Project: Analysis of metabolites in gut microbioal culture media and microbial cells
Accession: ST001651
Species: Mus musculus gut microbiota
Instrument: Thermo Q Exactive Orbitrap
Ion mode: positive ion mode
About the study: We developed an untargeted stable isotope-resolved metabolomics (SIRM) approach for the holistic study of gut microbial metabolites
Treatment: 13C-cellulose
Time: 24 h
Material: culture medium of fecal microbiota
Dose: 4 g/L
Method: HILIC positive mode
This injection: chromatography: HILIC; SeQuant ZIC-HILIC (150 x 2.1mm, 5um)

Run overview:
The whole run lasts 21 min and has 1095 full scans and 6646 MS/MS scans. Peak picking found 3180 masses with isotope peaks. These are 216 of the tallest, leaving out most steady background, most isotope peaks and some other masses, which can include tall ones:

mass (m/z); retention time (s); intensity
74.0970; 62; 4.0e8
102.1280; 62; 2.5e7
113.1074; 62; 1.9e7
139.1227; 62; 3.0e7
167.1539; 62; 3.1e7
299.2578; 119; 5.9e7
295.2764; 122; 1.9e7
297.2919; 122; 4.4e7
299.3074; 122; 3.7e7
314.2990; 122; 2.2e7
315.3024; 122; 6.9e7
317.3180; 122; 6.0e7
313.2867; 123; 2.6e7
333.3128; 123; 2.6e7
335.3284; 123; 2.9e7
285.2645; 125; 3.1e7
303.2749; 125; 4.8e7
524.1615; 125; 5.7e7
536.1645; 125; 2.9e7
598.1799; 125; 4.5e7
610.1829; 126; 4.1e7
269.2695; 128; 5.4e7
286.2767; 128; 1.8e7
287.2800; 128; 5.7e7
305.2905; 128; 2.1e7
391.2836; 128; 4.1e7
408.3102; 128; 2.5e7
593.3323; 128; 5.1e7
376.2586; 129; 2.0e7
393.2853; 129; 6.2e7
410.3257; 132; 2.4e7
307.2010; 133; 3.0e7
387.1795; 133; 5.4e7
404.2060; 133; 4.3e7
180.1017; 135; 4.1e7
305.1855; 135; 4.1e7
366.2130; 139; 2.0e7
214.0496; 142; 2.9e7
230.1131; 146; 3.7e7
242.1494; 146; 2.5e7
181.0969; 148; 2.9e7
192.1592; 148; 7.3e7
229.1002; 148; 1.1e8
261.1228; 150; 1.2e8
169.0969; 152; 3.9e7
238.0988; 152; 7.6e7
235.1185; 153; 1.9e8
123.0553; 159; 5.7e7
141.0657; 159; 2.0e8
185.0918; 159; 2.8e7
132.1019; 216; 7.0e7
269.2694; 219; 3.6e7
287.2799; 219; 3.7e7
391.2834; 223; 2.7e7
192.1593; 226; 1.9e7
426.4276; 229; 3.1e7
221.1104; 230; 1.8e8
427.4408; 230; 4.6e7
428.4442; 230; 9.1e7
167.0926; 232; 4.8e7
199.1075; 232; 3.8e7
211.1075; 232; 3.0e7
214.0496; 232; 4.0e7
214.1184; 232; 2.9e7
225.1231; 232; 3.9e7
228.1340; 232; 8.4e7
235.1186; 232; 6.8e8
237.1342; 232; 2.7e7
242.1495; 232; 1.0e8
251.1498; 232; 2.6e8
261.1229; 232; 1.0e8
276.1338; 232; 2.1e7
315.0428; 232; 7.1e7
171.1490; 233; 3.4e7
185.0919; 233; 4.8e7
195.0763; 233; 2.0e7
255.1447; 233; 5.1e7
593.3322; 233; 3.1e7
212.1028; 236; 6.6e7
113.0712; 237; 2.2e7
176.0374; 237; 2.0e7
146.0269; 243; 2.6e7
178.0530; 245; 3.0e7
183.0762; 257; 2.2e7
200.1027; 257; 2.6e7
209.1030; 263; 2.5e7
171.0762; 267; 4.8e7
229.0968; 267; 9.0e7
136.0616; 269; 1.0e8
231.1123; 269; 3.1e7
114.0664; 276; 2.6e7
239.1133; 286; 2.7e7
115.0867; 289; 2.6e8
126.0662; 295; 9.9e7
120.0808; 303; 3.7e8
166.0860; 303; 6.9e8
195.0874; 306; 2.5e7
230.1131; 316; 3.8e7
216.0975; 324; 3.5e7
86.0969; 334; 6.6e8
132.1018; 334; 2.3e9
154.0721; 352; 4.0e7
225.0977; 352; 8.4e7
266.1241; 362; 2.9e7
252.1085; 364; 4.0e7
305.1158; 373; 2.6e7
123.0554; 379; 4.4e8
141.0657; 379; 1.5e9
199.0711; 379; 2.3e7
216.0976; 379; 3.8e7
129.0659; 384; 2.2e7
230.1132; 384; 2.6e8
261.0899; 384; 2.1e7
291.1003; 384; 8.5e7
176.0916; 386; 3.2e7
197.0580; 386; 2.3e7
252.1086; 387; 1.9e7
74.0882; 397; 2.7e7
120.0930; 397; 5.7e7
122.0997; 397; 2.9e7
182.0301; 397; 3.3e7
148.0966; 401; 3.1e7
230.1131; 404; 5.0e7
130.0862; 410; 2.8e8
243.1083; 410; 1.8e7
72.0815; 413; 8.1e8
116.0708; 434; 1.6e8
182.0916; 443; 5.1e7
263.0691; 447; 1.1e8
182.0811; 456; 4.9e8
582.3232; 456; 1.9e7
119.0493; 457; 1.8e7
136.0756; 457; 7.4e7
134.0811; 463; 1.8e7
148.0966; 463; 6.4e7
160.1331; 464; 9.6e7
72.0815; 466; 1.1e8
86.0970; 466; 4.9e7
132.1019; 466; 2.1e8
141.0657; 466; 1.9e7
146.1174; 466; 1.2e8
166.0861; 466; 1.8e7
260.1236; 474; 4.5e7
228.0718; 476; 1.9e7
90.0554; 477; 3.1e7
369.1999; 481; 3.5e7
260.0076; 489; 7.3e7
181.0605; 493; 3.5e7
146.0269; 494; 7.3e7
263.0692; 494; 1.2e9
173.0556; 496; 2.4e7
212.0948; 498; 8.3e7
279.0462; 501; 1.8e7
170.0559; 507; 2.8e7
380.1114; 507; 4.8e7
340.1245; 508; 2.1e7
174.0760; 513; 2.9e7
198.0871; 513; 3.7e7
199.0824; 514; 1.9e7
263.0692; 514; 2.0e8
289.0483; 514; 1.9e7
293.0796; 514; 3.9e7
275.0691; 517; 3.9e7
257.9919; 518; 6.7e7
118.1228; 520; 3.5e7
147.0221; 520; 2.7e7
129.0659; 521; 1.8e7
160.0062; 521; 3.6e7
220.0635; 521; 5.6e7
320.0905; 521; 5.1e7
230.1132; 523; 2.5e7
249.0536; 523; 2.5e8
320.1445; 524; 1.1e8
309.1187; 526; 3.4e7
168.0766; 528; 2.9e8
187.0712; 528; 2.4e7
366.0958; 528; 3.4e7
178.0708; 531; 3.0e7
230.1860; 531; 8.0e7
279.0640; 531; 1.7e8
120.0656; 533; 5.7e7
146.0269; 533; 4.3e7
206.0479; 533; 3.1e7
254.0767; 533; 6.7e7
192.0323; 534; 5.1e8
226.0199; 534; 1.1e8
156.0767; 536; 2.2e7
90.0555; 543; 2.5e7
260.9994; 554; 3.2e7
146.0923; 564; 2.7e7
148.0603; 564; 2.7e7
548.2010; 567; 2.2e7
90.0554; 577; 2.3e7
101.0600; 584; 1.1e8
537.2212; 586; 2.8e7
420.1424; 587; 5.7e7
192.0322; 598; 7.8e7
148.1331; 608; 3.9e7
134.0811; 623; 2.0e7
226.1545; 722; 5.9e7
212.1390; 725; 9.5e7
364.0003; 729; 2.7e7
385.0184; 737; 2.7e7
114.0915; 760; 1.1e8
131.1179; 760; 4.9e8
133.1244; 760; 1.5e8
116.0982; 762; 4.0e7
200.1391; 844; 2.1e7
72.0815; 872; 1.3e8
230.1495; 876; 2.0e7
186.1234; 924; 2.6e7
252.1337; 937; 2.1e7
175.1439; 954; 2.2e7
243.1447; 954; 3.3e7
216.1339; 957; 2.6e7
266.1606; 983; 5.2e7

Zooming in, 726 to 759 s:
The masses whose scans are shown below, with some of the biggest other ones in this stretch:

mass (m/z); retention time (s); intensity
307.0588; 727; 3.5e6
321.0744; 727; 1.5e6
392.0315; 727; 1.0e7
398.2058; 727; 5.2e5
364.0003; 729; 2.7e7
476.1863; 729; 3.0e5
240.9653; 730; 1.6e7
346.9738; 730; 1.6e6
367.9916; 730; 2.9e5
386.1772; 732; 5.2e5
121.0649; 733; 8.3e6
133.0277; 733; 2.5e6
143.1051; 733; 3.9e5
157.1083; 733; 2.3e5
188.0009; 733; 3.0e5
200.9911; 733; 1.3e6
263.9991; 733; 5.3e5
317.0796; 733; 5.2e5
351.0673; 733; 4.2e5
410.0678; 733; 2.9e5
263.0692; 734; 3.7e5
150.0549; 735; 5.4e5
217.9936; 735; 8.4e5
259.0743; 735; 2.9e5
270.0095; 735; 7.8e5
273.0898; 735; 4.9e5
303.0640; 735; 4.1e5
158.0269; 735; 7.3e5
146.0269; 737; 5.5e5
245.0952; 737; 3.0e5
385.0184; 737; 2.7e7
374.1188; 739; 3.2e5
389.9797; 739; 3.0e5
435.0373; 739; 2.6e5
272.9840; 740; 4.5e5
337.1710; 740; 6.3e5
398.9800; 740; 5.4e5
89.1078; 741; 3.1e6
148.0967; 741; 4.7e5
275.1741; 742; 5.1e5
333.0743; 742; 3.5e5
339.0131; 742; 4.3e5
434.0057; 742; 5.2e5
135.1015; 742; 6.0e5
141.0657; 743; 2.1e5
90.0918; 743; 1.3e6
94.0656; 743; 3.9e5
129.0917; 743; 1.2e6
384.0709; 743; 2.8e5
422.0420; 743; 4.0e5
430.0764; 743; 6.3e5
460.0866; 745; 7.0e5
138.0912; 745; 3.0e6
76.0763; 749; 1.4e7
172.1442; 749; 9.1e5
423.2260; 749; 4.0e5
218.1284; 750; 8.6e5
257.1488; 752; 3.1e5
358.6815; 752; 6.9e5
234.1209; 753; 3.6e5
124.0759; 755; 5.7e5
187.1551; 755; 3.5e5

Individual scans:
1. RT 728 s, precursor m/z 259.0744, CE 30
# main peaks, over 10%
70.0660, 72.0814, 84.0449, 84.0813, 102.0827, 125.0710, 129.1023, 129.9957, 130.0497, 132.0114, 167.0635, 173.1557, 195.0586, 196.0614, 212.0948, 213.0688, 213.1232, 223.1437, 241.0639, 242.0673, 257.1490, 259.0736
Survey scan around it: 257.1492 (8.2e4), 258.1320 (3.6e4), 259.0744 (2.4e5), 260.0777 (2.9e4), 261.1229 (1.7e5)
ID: Best ion formula, uncertain: C10H15N2O4S+.
Peaks: 70.0660 C4H8N+; 72.0814 C4H10N+; 84.0449 C4H6NO+; 84.0813 C5H10N+; 125.0710 C6H9N2O+; 129.1023 C6H13N2O+; 129.9957 C4H4NO2S+; 130.0497 C5H8NO3+; 132.0114 C4H6NO2S+; 167.0635 C8H11N2S+ (loss of C2H4O4); 195.0586 C9H11N2OS+ (loss of CH2O2 + H2O); 213.0688 C9H13N2O2S+ (loss of CH2O2); 241.0639 C10H13N2O3S+ (loss of H2O); 259.0736 C10H15N2O4S+ precursor

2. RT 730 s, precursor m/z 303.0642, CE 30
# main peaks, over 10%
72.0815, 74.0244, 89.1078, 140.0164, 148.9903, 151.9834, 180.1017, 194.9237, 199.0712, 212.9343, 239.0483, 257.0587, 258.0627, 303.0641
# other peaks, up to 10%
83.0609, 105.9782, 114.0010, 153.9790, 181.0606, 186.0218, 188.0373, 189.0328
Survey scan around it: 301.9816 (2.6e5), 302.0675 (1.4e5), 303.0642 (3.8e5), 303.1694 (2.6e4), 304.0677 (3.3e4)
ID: C11H15N2O6S+; most likely C11H14N2O6S as [M+H]+. No structure assigned. This scan alone may not settle the call.
Peaks: 72.0815 C4H10N+; 74.0244 C2H4NO2+; 83.0609 C4H7N2+; 105.9782 CNO5+; 114.0010 C4H4NOS+; 140.0164 C6H6NOS+; 148.9903 C4H5O4S+; 180.1017 C10H14NO2+; 181.0606 C8H9N2O3+; 186.0218 C7H8NO3S+; 188.0373 C7H10NO3S+; 189.0328 C6H9N2O3S+; 199.0712 C8H11N2O4+; 239.0483 C10H11N2O3S+ (loss of CH2O2 + H2O); 257.0587 C10H13N2O4S+ (loss of CH2O2); 303.0641 C11H15N2O6S+ precursor

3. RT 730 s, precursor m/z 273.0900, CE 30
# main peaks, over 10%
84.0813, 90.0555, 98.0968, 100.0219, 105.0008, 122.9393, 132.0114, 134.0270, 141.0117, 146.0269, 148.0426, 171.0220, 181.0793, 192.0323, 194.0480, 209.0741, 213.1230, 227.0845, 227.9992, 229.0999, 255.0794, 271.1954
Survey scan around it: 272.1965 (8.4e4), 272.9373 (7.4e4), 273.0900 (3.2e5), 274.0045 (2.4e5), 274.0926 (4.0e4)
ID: Best ion formula, uncertain: C11H17N2O4S+.
Peaks: 84.0813 C5H10N+; 90.0555 C3H8NO2+; 98.0968 C6H12N+; 100.0219 C4H6NS+; 105.0008 C3H5O2S+; 132.0114 C4H6NO2S+; 134.0270 C4H8NO2S+; 141.0117 C5H5N2OS+; 146.0269 C5H8NO2S+; 148.0426 C5H10NO2S+; 171.0220 C6H7N2O2S+; 181.0793 C9H13N2S+ (loss of C2H4O4); 192.0323 C6H10NO4S+ (loss of C5H7N); 194.0480 C6H12NO4S+ (loss of C5H5N); 209.0741 C10H13N2OS+ (loss of CH2O2 + H2O); 213.1230 C10H17N2O3+ (loss of COS); 227.0845 C10H15N2O2S+ (loss of CH2O2); 229.0999 C10H17N2O2S+ (loss of CO2); 255.0794 C11H15N2O3S+ (loss of H2O)

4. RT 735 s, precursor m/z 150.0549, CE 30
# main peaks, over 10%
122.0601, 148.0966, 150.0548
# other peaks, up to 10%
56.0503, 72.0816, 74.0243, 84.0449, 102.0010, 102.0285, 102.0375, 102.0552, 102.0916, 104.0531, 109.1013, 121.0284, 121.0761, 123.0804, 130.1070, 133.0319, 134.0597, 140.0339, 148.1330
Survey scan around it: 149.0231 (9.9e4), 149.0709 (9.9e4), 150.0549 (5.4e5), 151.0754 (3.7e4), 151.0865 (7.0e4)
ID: Best ion formula, uncertain: C8H8NO2+.

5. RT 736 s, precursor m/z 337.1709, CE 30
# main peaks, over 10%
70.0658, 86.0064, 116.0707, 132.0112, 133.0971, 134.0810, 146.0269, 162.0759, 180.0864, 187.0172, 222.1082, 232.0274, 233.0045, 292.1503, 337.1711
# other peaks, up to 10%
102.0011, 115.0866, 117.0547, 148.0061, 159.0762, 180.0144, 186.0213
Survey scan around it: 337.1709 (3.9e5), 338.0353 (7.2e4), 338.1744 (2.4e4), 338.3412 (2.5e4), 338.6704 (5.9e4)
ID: Precursor loses CH3NO to 292.1503. By mass alone: 159.0762 C6H11N2O3+, 134.0810 C5H12NO3+, 133.0971 C5H13N2O2+, 117.0547 C5H9O3+, 116.0707 C5H10NO2+, 115.0866 C5H11N2O+, 70.0658 C4H8N+. Commonly read as 70.0658 (proline immonium), though other structures fit.

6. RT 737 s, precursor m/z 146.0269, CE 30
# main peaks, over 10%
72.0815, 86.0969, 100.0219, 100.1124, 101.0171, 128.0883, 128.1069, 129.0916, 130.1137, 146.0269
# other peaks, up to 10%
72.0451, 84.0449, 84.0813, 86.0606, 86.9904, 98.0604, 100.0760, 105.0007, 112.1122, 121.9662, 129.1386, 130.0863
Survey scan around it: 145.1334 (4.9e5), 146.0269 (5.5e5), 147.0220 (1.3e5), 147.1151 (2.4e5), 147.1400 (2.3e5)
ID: Composition C5H8NO2S+; not identified further. This scan alone may not settle the call. Some main peaks are unassigned, so the spectrum may be mixed.

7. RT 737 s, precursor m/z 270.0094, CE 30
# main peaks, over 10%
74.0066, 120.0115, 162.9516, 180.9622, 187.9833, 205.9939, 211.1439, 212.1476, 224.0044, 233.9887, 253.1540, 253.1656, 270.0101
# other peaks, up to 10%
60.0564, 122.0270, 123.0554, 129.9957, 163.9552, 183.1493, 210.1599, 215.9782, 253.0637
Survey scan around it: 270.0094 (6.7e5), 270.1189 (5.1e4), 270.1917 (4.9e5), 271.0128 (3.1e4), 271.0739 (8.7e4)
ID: Precursor loses 2 H2O to 233.9887, CH2O2 to 224.0044, CH2O2 + H2O to 205.9939.

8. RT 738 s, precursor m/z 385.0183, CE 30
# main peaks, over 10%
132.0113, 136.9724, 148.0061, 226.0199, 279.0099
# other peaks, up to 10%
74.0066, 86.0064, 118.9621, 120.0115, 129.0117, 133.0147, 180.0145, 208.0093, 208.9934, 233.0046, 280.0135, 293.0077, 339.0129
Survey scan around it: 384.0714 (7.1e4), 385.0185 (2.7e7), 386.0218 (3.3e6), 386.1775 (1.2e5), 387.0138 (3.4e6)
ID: Best ion formula, uncertain: C11H17N2O7S3+.
Peaks: 86.0064 C3H4NS+; 132.0113 C4H6NO2S+; 148.0061 C4H6NO3S+; 208.9934 C6H9O4S2+; 226.0199 C6H12NO4S2+; 233.0046 C7H9N2O3S2+; 279.0099 C8H11N2O5S2+

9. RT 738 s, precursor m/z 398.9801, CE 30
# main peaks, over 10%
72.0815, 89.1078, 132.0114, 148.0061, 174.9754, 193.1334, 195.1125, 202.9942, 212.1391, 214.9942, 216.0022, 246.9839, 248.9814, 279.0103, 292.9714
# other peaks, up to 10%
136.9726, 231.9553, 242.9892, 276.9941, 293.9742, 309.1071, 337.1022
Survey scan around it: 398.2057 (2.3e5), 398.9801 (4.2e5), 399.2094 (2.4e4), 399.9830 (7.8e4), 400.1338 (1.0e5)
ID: By mass alone: 89.1078 C4H13N2+, 72.0815 C4H10N+.

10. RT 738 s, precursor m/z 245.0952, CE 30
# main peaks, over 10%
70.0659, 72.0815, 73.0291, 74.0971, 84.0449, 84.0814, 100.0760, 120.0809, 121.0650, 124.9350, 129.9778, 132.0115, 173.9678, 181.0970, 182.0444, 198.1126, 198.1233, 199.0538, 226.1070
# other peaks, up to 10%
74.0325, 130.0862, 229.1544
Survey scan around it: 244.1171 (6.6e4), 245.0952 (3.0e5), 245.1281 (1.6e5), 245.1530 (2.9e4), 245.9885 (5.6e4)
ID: Best ion formula, uncertain: C10H17N2O3S+. The call may need more than this one scan.
Structure candidates for C10H16N2O3S [M+H]+, most likely first: CSCCC1NC(=O)C2CC(O)CN2C1=O: 0.31; CSCCC1N=C(O)C2CCC(O)N2C1=O (in silico): 0.05; other: 0.64
Peaks: 70.0659 C4H8N+; 72.0815 C4H10N+; 73.0291 C3H5O2+; 74.0971 C4H12N+; 84.0449 C4H6NO+; 84.0814 C5H10N+; 100.0760 C5H10NO+; 120.0809 C8H10N+; 121.0650 C8H9O+; 130.0862 C6H12NO2+; 132.0115 C4H6NO2S+; 181.0970 C9H13N2O2+ (loss of CH4OS); 198.1126 C10H16NO3+ (loss of HNS); 199.0538 C8H11N2O2S+ (loss of C2H6O)

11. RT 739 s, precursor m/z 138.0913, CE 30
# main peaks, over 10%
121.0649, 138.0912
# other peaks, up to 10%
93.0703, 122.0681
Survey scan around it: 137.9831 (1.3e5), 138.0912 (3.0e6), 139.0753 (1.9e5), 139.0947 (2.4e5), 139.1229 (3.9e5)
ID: Composition C8H12NO+; not identified further.
Peaks: 121.0649 C8H9O+ (loss of NH3); 138.0912 C8H12NO+ precursor

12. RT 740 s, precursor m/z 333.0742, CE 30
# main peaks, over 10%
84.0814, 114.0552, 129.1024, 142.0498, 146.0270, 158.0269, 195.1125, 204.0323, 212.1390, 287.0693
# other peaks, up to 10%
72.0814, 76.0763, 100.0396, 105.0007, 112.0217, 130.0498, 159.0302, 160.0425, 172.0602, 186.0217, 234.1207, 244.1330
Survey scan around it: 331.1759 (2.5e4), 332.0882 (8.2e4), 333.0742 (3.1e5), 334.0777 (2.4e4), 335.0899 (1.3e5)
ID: Best ion formula, uncertain: C12H17N2O7S+.
Peaks: 72.0814 C4H10N+; 76.0763 C3H10NO+; 84.0814 C5H10N+; 100.0396 C4H6NO2+; 105.0007 C3H5O2S+; 112.0217 C5H6NS+; 114.0552 C5H8NO2+; 129.1024 C6H13N2O+; 130.0498 C5H8NO3+; 142.0498 C6H8NO3+; 146.0270 C5H8NO2S+; 158.0269 C6H8NO2S+; 160.0425 C6H10NO2S+; 172.0602 C7H10NO4+; 186.0217 C7H8NO3S+; 195.1125 C10H15N2O2+; 204.0323 C7H10NO4S+; 287.0693 C11H15N2O5S+ (loss of CH2O2)

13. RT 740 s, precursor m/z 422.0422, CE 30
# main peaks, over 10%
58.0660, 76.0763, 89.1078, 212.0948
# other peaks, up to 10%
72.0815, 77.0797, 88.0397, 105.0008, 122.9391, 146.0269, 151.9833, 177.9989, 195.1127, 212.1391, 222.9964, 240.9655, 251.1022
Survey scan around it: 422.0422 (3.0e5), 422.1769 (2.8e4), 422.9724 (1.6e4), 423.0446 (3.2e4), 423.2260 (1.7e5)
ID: Tentative formulas, best first: C12H16N5O8S2+ 0.25. By mass alone: 89.1078 C4H13N2+, 76.0763 C3H10NO+, 72.0815 C4H10N+, 58.0660 C3H8N+.

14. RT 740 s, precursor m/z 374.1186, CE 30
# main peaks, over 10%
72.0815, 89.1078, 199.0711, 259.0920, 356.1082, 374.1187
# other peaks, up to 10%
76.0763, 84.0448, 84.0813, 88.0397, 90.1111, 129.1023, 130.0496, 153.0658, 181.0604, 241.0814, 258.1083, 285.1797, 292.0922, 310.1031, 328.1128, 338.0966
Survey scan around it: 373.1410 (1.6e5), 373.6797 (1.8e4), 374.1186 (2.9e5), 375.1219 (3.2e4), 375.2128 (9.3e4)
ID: Best ion formula, uncertain: C14H20N3O9+.
Peaks: 72.0815 C4H10N+; 76.0763 C3H10NO+; 84.0448 C4H6NO+; 84.0813 C5H10N+; 88.0397 C3H6NO2+; 89.1078 C4H13N2+; 129.1023 C6H13N2O+; 130.0496 C5H8NO3+; 181.0604 C8H9N2O3+; 199.0711 C8H11N2O4+; 241.0814 C10H13N2O5+; 259.0920 C10H15N2O6+; 310.1031 C13H16N3O6+ (loss of CH2O2 + H2O); 328.1128 C13H18N3O7+ (loss of CH2O2); 356.1082 C14H18N3O8+ (loss of H2O); 374.1187 C14H20N3O9+ precursor

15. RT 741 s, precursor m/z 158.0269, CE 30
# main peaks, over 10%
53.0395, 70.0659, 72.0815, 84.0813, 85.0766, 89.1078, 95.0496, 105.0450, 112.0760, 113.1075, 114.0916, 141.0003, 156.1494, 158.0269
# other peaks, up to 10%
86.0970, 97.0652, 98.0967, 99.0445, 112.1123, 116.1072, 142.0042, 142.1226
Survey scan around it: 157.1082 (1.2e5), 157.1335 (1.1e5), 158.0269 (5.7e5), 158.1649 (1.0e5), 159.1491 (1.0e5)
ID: Tentatively Benzenesulfonamide, NS(=O)(=O)c1ccccc1 (C6H7NO2S, [M+H]+).
Structure candidates for C6H7NO2S [M+H]+, most likely first: Benzenesulfonamide, NS(=O)(=O)c1ccccc1: 0.63; other: 0.37
Peaks: 53.0395 C4H5+; 70.0659 C4H8N+ (loss of C2O2S); 95.0496 C6H7O+ (loss of HNOS); 99.0445 C5H7O2+ (loss of CHNS); 141.0003 C6H5O2S+ (loss of NH3); 158.0269 C6H8NO2S+ precursor

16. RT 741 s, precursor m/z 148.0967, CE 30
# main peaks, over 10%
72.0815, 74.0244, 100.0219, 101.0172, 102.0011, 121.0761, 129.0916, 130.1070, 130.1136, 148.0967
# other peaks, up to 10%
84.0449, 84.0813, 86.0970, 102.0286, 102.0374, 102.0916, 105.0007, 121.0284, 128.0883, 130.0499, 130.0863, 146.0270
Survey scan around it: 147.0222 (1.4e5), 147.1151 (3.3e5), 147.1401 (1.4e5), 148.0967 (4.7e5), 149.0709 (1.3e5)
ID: Composition C6H14NO3+; not identified further. Some main peaks are unassigned, so the spectrum may be mixed.

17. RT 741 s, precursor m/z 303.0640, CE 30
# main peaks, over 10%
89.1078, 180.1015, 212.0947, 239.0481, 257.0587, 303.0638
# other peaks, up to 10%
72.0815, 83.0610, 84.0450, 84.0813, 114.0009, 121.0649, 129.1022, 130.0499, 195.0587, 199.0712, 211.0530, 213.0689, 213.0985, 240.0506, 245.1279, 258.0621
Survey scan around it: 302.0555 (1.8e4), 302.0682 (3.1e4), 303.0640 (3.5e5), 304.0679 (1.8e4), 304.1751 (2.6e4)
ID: C11H15N2O6S+; most likely C11H14N2O6S as [M+H]+. No structure assigned.
Peaks: 72.0815 C4H10N+; 83.0610 C4H7N2+; 84.0813 C5H10N+; 114.0009 C4H4NOS+; 180.1015 C10H14NO2+; 199.0712 C8H11N2O4+; 211.0530 C9H11N2O2S+ (loss of C2H4O4); 213.0689 C9H13N2O2S+ (loss of C2H2O4); 239.0481 C10H11N2O3S+ (loss of CH2O2 + H2O); 257.0587 C10H13N2O4S+ (loss of CH2O2); 303.0638 C11H15N2O6S+ precursor

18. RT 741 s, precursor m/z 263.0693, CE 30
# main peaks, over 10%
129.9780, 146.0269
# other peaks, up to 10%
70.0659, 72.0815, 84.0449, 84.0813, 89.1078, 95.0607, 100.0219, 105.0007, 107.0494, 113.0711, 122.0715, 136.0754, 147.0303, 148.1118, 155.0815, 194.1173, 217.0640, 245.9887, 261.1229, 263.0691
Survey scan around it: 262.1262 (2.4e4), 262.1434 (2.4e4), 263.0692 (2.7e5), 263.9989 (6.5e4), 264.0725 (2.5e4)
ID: C9H15N2O5S+; most likely C9H14N2O5S as [M+H]+. No structure assigned. Class: Carboxylic acids and derivatives.
Peaks: 70.0659 C4H8N+; 100.0219 C4H6NS+; 105.0007 C3H5O2S+; 129.9780 C3NO5+; 136.0754 C8H10NO+; 146.0269 C5H8NO2S+; 263.0691 C9H15N2O5S+ precursor

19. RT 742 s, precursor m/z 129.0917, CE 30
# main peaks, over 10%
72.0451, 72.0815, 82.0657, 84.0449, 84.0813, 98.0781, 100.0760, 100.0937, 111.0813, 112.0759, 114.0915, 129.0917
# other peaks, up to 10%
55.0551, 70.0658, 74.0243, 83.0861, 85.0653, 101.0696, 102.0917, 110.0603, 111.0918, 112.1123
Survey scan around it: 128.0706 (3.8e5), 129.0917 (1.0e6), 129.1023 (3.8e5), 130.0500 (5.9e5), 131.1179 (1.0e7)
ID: Precursor loses H2O to 111.0813. By mass alone: 111.0813 C7H11O+, 100.0760 C5H10NO+, 84.0813 C5H10N+, 84.0449 C4H6NO+, 82.0657 C5H8N+, 72.0815 C4H10N+, 72.0451 C3H6NO+, 70.0658 C4H8N+. Commonly read as 84.0813 (lysine or pipecolate immonium), 84.0449 (glutamate or glutamine fragment), though other structures fit.

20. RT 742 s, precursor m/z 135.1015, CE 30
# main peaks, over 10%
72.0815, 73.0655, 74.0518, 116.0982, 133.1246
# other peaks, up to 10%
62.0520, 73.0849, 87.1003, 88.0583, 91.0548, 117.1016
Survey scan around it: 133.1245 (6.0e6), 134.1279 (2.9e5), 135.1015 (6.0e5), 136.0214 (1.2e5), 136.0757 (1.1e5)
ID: C6H15O3+; most likely C6H14O3 as [M+H]+. No structure assigned. Some main peaks are unassigned, so the spectrum may be mixed.

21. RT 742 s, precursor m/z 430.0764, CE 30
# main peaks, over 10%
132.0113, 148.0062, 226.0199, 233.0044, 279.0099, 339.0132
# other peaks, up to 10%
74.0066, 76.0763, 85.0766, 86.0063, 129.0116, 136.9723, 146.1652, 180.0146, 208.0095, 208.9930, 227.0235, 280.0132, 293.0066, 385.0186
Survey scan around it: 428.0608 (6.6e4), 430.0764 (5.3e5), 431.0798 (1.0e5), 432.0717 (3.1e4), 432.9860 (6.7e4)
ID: Tentative formulas, best first: C12H20N3O12S+ 0.10. Precursor loses C3H9NO2 to 339.0132. By mass alone: 76.0763 C3H10NO+.

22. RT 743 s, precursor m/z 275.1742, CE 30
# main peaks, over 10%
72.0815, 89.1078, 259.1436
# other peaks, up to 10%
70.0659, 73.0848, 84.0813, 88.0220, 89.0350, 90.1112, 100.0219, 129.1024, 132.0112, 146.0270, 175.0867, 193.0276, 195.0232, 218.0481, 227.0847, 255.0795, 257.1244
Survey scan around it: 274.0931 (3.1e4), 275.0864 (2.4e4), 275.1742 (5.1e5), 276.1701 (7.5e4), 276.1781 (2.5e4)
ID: Tentative formulas, best first: C16H23N2O2+ 0.46. By mass alone: 89.1078 C4H13N2+, 84.0813 C5H10N+, 72.0815 C4H10N+, 70.0659 C4H8N+.

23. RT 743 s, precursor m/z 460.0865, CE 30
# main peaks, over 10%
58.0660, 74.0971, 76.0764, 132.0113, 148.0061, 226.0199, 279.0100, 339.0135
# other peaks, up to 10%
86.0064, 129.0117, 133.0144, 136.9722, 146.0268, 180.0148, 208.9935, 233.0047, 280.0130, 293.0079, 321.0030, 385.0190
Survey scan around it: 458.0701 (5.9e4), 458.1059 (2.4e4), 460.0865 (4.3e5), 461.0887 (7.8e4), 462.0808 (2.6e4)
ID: Tentative formulas, best first: C13H22N3O13S+ 0.18. By mass alone: 76.0764 C3H10NO+, 74.0971 C4H12N+, 58.0660 C3H8N+.

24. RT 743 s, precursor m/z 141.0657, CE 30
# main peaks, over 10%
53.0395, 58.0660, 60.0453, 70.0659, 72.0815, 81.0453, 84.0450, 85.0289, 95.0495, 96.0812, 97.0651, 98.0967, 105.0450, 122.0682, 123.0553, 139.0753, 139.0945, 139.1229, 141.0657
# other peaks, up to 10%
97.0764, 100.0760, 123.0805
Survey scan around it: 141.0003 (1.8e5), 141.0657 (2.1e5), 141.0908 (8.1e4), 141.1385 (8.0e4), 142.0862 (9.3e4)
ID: C6H9N2O2+; most likely C6H8N2O2 as [M+H]+. No structure assigned. The spectrum may be mixed.

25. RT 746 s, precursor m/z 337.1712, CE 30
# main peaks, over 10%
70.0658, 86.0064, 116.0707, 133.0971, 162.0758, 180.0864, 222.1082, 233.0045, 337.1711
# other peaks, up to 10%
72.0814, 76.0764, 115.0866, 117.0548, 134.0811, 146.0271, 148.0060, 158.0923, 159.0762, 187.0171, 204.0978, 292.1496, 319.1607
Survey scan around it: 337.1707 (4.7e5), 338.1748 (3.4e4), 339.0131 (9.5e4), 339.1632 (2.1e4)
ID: Precursor loses H2O to 319.1607, CH3NO to 292.1496. By mass alone: 159.0762 C6H11N2O3+, 158.0923 C6H12N3O2+, 134.0811 C5H12NO3+, 133.0971 C5H13N2O2+, 117.0548 C5H9O3+, 116.0707 C5H10NO2+, 115.0866 C5H11N2O+, 76.0764 C3H10NO+, 72.0814 C4H10N+, 70.0658 C4H8N+. Commonly read as 70.0658 (proline immonium), though other structures fit.

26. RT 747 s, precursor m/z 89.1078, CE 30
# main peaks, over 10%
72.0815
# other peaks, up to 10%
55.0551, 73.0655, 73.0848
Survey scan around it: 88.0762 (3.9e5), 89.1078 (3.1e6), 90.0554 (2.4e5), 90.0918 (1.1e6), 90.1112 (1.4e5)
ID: C4H13N2+; most likely C4H12N2 as [M+H]+. No structure assigned.
Structure candidates for C4H12N2 [M+H]+, most likely first: Putrescine, NCCCCN: 0.08; 1,1-Dimethylethylenediamine, CN(C)CCN: 0.05; N-Ethylethylenediamine, CCNCCN: 0.03; other: 0.84
Peaks: 72.0815 C4H10N+ (loss of NH3)

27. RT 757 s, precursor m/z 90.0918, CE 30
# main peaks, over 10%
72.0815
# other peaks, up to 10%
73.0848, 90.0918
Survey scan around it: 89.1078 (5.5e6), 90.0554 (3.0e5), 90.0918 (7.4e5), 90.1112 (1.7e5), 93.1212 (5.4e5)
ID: Tentatively Dimethylethanolamine, CN(C)CCO or a related isomer (C4H11NO, [M+H]+).
Structure candidates for C4H11NO [M+H]+, most likely first: Dimethylethanolamine, CN(C)CCO: 0.45; other: 0.55
Peaks: 72.0815 C4H10N+ (loss of H2O); 90.0918 C4H12NO+ precursor

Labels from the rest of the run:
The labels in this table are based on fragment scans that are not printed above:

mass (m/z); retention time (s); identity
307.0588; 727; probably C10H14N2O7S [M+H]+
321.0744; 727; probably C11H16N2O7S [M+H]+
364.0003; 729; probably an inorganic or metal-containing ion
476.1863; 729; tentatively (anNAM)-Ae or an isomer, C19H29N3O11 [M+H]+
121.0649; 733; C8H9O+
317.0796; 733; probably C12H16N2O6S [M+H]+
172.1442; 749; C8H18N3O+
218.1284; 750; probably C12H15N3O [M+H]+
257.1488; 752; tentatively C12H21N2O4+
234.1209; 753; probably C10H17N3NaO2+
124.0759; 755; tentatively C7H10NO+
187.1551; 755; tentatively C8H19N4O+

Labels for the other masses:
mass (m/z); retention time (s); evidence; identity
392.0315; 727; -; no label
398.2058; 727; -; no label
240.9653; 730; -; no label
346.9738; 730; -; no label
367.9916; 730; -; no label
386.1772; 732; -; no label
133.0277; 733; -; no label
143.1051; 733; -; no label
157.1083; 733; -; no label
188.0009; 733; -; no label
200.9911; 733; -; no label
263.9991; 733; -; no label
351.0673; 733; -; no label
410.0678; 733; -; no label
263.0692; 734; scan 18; probably C9H14N2O5S [M+H]+
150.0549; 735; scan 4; tentatively C8H8NO2+
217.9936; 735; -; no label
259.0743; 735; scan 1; tentatively C10H15N2O4S+
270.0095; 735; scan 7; no label
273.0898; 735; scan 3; tentatively C11H17N2O4S+
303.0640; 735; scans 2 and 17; probably C11H14N2O6S [M+H]+
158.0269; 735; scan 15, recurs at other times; tentatively Benzenesulfonamide, C6H7NO2S [M+H]+ (perhaps background, or a peak's tail)
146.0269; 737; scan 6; probably C5H8NO2S+ (the spectrum may be mixed)
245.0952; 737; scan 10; tentatively C10H17N2O3S+
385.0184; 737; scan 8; tentatively C11H17N2O7S3+
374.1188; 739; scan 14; tentatively C14H20N3O9+
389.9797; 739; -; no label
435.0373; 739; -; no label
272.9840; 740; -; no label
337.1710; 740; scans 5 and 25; no label
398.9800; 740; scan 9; no label
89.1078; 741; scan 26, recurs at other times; probably C4H12N2 [M+H]+ (perhaps background, or a peak's tail)
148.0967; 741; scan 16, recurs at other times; probably C6H14NO3+ (the spectrum may be mixed) (perhaps background, or a peak's tail)
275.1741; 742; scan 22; no label
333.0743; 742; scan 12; tentatively C12H17N2O7S+
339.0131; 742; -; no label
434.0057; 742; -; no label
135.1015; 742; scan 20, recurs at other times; probably C6H14O3 [M+H]+ (the spectrum may be mixed) (perhaps background, or a peak's tail)
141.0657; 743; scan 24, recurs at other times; probably C6H8N2O2 [M+H]+ (the spectrum may be mixed) (perhaps background, or a peak's tail)
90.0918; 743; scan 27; tentatively Dimethylethanolamine or an isomer, C4H11NO [M+H]+
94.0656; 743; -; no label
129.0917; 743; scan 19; no label
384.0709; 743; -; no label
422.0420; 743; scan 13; no label
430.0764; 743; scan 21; no label
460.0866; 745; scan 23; no label
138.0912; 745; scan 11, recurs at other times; C8H12NO+ (perhaps background, or a peak's tail)
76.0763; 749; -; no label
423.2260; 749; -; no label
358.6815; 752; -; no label